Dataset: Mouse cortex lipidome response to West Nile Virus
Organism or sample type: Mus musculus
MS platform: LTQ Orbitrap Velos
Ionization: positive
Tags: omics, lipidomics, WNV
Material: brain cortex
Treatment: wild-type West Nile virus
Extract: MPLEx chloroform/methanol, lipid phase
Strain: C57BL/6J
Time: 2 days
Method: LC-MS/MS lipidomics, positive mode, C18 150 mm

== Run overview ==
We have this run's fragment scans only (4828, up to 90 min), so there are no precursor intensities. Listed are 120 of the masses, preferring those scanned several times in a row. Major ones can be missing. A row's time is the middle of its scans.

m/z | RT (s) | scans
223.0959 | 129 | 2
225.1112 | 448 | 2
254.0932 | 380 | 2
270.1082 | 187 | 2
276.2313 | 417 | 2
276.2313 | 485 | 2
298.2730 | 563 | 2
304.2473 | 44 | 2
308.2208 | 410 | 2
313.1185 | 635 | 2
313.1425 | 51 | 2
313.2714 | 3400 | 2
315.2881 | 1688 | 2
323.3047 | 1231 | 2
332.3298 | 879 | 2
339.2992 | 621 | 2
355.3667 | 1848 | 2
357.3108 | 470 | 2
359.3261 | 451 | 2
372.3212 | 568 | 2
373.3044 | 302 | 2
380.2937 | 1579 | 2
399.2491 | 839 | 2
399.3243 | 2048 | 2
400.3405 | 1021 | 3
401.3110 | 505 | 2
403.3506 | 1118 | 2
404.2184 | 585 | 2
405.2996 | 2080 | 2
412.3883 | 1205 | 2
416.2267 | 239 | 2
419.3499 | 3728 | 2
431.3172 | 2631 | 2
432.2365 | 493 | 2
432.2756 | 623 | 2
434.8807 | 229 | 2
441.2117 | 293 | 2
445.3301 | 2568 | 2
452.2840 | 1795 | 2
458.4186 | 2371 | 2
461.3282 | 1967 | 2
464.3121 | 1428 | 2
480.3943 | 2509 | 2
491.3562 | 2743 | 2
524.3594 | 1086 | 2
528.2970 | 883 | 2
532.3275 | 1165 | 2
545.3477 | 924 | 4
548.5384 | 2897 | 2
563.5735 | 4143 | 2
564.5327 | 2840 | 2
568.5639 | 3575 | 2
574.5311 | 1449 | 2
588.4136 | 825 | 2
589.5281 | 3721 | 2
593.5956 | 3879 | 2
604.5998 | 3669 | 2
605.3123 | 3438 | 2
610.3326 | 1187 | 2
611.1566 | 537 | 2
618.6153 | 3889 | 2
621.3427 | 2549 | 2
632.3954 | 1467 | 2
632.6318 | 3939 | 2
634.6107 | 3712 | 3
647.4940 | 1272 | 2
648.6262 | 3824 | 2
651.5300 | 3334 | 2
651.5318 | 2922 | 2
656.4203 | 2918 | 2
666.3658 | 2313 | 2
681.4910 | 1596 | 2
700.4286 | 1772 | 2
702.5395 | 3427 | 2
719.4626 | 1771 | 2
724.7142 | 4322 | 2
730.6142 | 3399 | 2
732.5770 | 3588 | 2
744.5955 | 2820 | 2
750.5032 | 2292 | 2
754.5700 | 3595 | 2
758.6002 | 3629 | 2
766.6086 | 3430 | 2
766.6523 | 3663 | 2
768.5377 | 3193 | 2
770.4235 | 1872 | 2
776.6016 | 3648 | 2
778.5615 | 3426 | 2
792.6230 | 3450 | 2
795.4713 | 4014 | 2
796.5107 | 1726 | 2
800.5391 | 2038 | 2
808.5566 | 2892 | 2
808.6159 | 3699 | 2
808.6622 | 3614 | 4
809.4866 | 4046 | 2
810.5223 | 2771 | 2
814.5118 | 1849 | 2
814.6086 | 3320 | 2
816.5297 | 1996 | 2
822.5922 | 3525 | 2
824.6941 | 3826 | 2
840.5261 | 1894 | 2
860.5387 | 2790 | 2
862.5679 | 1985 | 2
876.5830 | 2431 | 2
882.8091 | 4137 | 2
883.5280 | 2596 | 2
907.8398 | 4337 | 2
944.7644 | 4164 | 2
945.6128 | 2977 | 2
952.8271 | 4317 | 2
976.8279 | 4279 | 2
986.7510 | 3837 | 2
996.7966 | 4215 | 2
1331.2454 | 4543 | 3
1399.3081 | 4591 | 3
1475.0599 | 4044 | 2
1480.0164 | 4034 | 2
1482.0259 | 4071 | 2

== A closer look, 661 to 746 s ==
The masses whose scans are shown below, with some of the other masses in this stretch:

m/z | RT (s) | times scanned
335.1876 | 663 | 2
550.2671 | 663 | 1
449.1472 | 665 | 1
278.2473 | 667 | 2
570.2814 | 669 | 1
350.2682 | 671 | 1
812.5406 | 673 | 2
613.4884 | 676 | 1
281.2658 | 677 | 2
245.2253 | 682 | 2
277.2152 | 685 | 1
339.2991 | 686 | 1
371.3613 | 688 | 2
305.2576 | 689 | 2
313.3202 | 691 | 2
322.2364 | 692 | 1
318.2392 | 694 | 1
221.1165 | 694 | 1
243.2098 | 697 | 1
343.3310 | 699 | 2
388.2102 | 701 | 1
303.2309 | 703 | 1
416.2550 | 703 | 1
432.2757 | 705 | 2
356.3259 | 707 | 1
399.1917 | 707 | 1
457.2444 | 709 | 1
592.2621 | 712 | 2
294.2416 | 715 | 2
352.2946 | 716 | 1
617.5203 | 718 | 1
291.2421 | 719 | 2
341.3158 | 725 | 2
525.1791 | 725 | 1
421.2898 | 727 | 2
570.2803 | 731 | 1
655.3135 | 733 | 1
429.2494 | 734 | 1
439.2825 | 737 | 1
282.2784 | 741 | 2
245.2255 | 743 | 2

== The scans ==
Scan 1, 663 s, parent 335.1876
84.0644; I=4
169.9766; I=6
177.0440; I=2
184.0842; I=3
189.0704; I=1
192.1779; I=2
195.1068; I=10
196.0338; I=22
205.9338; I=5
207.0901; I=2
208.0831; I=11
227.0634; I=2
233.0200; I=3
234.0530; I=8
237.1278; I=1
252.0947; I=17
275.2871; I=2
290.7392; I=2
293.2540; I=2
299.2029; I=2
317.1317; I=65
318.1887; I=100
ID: Ion formula C19H28ClN2O+; adduct and structure open. A better scan would help confirm this.

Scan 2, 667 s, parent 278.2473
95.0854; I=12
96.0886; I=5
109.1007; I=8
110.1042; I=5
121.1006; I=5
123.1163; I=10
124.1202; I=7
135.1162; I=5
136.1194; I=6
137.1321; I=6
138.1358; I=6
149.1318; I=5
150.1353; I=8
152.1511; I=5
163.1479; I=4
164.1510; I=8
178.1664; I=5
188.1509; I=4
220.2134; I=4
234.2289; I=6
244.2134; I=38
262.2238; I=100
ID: Ion formula C18H32NO+; adduct and structure open. A better scan would help confirm this. Much of the strong signal is not assigned to this ion.

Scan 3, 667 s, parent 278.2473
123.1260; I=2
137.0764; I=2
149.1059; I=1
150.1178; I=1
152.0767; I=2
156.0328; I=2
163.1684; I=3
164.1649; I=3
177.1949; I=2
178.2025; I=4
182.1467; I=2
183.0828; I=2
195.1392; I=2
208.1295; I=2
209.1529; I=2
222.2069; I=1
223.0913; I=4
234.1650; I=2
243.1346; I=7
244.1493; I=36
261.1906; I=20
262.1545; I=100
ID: Ion formula C18H32NO+; adduct and structure open. A better scan would help confirm this. Much of the strong signal is not assigned to this ion.

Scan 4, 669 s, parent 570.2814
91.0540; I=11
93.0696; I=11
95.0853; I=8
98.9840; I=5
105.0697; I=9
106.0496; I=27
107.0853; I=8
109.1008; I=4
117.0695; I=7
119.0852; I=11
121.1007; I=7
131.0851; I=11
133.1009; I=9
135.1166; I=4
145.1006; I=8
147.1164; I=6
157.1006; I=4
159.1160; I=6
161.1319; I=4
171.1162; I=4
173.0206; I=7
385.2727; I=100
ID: LPS 22:6, C28H44NO9P, [M+H]+ (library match). Double-bond position and branching are not determined. Compound class: lysophosphatidylserine.
Peak formulas, by exact mass:
91.0540 = C7H7+
93.0696 = C7H9+
95.0853 = C7H11+
98.9840 = H4O4P+
105.0697 = C8H9+
106.0496 = C3H8NO3+
107.0853 = C8H11+
109.1008 = C8H13+
117.0695 = C9H9+
119.0852 = C9H11+
121.1007 = C9H13+
131.0851 = C10H11+
133.1009 = C10H13+
135.1166 = C10H15+
145.1006 = C11H13+
147.1164 = C11H15+
157.1006 = C12H13+
159.1160 = C12H15+
161.1319 = C12H17+
171.1162 = C13H15+
173.0206 = C3H10O6P+
385.2727 = C25H37O3+

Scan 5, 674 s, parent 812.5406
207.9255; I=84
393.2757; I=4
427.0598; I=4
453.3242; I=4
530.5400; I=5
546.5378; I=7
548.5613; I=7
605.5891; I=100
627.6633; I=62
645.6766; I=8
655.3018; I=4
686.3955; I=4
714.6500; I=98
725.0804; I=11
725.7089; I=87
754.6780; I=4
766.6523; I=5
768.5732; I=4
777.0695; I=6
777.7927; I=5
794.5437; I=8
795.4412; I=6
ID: Best ion formula, uncertain: C44H79NO10P+. A better scan would help confirm this. Much of the strong signal is not assigned to this ion.

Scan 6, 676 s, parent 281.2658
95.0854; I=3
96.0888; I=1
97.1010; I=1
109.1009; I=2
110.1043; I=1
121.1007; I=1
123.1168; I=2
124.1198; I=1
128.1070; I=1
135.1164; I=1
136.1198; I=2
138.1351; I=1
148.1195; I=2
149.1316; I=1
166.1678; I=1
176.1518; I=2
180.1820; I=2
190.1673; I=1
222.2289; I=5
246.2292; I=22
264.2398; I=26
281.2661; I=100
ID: Ion formula C18H34NO+; adduct and structure open. The selected precursor is its M+1 isotope peak.

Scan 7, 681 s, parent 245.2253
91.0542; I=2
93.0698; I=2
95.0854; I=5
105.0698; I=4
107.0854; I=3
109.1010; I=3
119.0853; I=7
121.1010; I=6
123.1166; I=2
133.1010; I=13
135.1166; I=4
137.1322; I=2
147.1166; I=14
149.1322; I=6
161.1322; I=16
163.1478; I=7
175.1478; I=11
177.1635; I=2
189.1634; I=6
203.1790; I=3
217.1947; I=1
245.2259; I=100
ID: Ion formula C18H29+; adduct and structure open. Confidence 1.00.
Peak formulas, by exact mass:
91.0542 = C7H7+
93.0698 = C7H9+
95.0854 = C7H11+
105.0698 = C8H9+
107.0854 = C8H11+
109.1010 = C8H13+
119.0853 = C9H11+
121.1010 = C9H13+
123.1166 = C9H15+
133.1010 = C10H13+
135.1166 = C10H15+
137.1322 = C10H17+
147.1166 = C11H15+
149.1322 = C11H17+
161.1322 = C12H17+
163.1478 = C12H19+
175.1478 = C13H19+
177.1635 = C13H21+
189.1634 = C14H21+
203.1790 = C15H23+
217.1947 = C16H25+
245.2259 = precursor

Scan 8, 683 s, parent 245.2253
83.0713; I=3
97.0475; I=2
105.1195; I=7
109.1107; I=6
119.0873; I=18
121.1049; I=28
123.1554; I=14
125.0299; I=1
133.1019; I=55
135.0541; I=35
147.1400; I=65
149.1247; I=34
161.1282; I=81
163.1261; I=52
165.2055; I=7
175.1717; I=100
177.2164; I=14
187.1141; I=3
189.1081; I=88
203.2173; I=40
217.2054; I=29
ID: Ion formula C18H29+; adduct and structure open. A better scan would help confirm this. Much of the strong signal is not assigned to this ion.

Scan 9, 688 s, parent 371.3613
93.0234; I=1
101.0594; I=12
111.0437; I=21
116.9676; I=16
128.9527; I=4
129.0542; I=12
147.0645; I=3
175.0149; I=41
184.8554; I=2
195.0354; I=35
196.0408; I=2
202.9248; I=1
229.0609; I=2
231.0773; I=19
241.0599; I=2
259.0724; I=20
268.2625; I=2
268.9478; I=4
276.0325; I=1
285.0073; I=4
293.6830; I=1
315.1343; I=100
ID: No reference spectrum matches. Formula: undetermined. Small ions: 111.0437 C6H7O2+, 101.0594 C5H9O2+.

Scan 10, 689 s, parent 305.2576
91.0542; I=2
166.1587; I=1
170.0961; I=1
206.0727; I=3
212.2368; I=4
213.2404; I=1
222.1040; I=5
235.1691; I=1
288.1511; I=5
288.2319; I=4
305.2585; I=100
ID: Ion formula C19H33N2O+; adduct and structure open. A better scan would help confirm this.

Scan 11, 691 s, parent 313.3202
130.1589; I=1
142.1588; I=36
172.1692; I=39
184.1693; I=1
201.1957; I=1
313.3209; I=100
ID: C19H41N2O+; most likely C19H40N2O as [M+H]+. No structure assigned. Confidence 1.00. Class: Carboxylic acids and derivatives.
Possible structures for C19H40N2O [M+H]+ (probability):
CCCCCCCCNCCC(=O)NCCCCCCCC (in silico), p=0.10
other, p=0.90
Peak formulas, by exact mass:
142.1588 = C9H20N+
172.1692 = C10H22NO+
313.3209 = precursor

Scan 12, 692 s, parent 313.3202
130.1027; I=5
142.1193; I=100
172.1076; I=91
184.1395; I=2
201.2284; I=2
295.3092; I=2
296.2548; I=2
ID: Ion formula C19H41N2O+; adduct and structure open. A better scan would help confirm this.

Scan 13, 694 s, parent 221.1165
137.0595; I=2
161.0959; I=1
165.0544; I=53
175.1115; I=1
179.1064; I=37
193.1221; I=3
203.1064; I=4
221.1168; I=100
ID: Ion formula C13H17O3+; adduct and structure open. Confidence 1.00.
Peak formulas, by exact mass:
137.0595 = C8H9O2+
165.0544 = C9H9O3+
179.1064 = C11H15O2+
193.1221 = C12H17O2+
203.1064 = C13H15O2+
221.1168 = precursor

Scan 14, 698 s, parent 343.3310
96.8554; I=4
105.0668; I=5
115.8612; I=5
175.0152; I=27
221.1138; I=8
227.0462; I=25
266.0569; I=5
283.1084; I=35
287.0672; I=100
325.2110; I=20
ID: Best ion formula, uncertain: C20H43N2O2+. A better scan would help confirm this.

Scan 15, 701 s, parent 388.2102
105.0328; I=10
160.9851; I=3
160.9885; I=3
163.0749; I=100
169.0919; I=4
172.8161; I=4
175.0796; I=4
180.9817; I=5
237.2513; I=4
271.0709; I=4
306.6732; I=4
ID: Ion formula C22H30NO5+; adduct and structure open. Confidence 0.90.
Peak formulas, by exact mass:
105.0328 = C7H5O+
163.0749 = C10H11O2+

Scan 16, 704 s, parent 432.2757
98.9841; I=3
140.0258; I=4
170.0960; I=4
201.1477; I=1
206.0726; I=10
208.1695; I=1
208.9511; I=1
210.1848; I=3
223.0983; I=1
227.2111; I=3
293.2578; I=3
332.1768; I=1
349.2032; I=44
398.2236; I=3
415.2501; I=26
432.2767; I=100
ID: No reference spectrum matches. Formula candidates: C25H39ClN3O+ 0.47. Neutral losses: NH3 to 415.2501. Small ions: 170.0960 C12H12N+.

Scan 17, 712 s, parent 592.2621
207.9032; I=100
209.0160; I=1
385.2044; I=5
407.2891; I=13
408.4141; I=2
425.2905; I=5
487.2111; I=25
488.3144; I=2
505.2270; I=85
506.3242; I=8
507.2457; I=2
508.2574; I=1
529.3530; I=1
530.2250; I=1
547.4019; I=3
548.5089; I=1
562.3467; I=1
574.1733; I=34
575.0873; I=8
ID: Ion formula C28H44NNaO9P+; adduct and structure open. A better scan would help confirm this. Much of the strong signal is not assigned to this ion.

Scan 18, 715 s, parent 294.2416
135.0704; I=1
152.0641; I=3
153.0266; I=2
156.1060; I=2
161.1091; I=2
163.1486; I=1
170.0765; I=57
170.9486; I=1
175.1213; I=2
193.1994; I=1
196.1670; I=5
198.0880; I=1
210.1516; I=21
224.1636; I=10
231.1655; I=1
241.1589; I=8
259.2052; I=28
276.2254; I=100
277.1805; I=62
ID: Best ion formula, uncertain: C18H32NO2+. A better scan would help confirm this. Much of the strong signal is not assigned to this ion.

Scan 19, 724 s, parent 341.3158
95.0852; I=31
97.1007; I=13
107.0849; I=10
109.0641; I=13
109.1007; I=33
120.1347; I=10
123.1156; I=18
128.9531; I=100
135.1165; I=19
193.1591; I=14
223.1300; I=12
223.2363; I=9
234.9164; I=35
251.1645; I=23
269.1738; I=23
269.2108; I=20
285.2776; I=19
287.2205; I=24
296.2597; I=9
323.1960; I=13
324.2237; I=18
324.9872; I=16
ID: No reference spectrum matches. Formula: undetermined. Small ions: 135.1165 C10H15+, 109.1007 C8H13+, 107.0849 C8H11+, 97.1007 C7H13+, 95.0852 C7H11+.

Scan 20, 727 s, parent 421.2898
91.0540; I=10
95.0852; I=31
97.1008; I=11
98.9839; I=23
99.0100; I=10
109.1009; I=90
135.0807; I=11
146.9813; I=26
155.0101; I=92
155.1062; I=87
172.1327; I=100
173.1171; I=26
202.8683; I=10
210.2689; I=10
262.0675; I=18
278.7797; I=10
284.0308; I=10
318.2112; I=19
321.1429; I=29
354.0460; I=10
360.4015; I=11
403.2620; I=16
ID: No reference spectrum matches. Formula: undetermined. Small ions: 173.1171 C9H17O3+, 155.1062 C9H15O2+, 135.0807 C9H11O+, 109.1009 C8H13+, 97.1008 C7H13+, 95.0852 C7H11+, 91.0540 C7H7+.

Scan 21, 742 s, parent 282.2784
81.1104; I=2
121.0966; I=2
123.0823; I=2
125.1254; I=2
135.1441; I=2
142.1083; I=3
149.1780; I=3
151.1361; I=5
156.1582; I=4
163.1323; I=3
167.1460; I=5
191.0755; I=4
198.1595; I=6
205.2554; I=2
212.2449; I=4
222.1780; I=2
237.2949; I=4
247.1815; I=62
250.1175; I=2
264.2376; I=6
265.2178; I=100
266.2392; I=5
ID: Ion formula C18H36NO+; adduct and structure open. A better scan would help confirm this. Much of the strong signal is not assigned to this ion.

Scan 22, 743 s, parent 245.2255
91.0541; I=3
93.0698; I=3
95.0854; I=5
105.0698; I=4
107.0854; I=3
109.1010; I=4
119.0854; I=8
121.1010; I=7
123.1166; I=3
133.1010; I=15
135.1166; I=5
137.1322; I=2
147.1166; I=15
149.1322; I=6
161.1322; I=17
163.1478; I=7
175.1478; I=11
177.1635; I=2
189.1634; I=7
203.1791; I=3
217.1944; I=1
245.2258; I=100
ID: Ion formula C18H29+; adduct and structure open. Confidence 1.00.
Peak formulas, by exact mass:
91.0541 = C7H7+
93.0698 = C7H9+
95.0854 = C7H11+
105.0698 = C8H9+
107.0854 = C8H11+
109.1010 = C8H13+
119.0854 = C9H11+
121.1010 = C9H13+
123.1166 = C9H15+
133.1010 = C10H13+
135.1166 = C10H15+
137.1322 = C10H17+
147.1166 = C11H15+
149.1322 = C11H17+
161.1322 = C12H17+
163.1478 = C12H19+
175.1478 = C13H19+
177.1635 = C13H21+
189.1634 = C14H21+
203.1791 = C15H23+
217.1944 = C16H25+
245.2258 = precursor

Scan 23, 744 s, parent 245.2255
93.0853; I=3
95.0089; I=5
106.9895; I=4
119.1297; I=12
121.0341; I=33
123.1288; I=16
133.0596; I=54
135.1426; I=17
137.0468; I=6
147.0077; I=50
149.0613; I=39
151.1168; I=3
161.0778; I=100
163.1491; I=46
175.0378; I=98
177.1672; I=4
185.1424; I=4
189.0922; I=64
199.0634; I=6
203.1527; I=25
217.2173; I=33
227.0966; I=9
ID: Ion formula C18H29+; adduct and structure open. A better scan would help confirm this. Much of the strong signal is not assigned to this ion.

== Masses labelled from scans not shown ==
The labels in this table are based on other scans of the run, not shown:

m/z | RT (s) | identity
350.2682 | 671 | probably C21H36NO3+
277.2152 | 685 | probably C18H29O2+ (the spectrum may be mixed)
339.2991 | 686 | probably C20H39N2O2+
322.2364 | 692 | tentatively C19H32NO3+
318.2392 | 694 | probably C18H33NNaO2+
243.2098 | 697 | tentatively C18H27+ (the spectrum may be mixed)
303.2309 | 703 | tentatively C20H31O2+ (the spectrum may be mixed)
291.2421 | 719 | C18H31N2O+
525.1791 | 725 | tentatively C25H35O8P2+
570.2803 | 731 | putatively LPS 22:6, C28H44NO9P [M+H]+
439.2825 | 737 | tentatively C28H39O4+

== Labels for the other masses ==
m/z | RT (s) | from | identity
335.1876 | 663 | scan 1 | probably C19H28ClN2O+
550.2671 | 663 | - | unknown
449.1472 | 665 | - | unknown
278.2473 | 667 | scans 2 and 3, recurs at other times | probably C18H32NO+ (the spectrum may be mixed) (perhaps background, or a peak's tail)
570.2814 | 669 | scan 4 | putatively LPS 22:6, C28H44NO9P [M+H]+
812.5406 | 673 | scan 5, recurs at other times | tentatively C44H79NO10P+ (the spectrum may be mixed) (perhaps background, or a peak's tail)
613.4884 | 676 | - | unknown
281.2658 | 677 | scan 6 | perhaps an isotope peak of C18H34NO+
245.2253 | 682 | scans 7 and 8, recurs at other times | C18H29+ (perhaps background, or a peak's tail)
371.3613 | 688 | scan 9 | unknown
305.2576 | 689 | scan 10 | probably C19H33N2O+
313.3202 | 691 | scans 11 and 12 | probably C19H40N2O [M+H]+
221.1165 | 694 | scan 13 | C13H17O3+
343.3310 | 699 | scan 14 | tentatively C20H43N2O2+
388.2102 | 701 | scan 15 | C22H30NO5+
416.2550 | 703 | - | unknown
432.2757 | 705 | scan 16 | unknown
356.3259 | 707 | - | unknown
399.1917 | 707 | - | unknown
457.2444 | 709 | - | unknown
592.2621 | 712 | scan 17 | probably C28H44NNaO9P+ (the spectrum may be mixed)
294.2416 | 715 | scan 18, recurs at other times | tentatively C18H32NO2+ (the spectrum may be mixed) (perhaps background, or a peak's tail)
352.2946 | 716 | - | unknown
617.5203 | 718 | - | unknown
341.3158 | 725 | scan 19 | unknown
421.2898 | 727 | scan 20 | unknown
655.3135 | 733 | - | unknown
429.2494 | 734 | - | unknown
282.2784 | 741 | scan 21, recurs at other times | probably C18H36NO+ (the spectrum may be mixed) (perhaps background, or a peak's tail)
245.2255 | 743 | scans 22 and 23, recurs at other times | C18H29+ (perhaps background, or a peak's tail)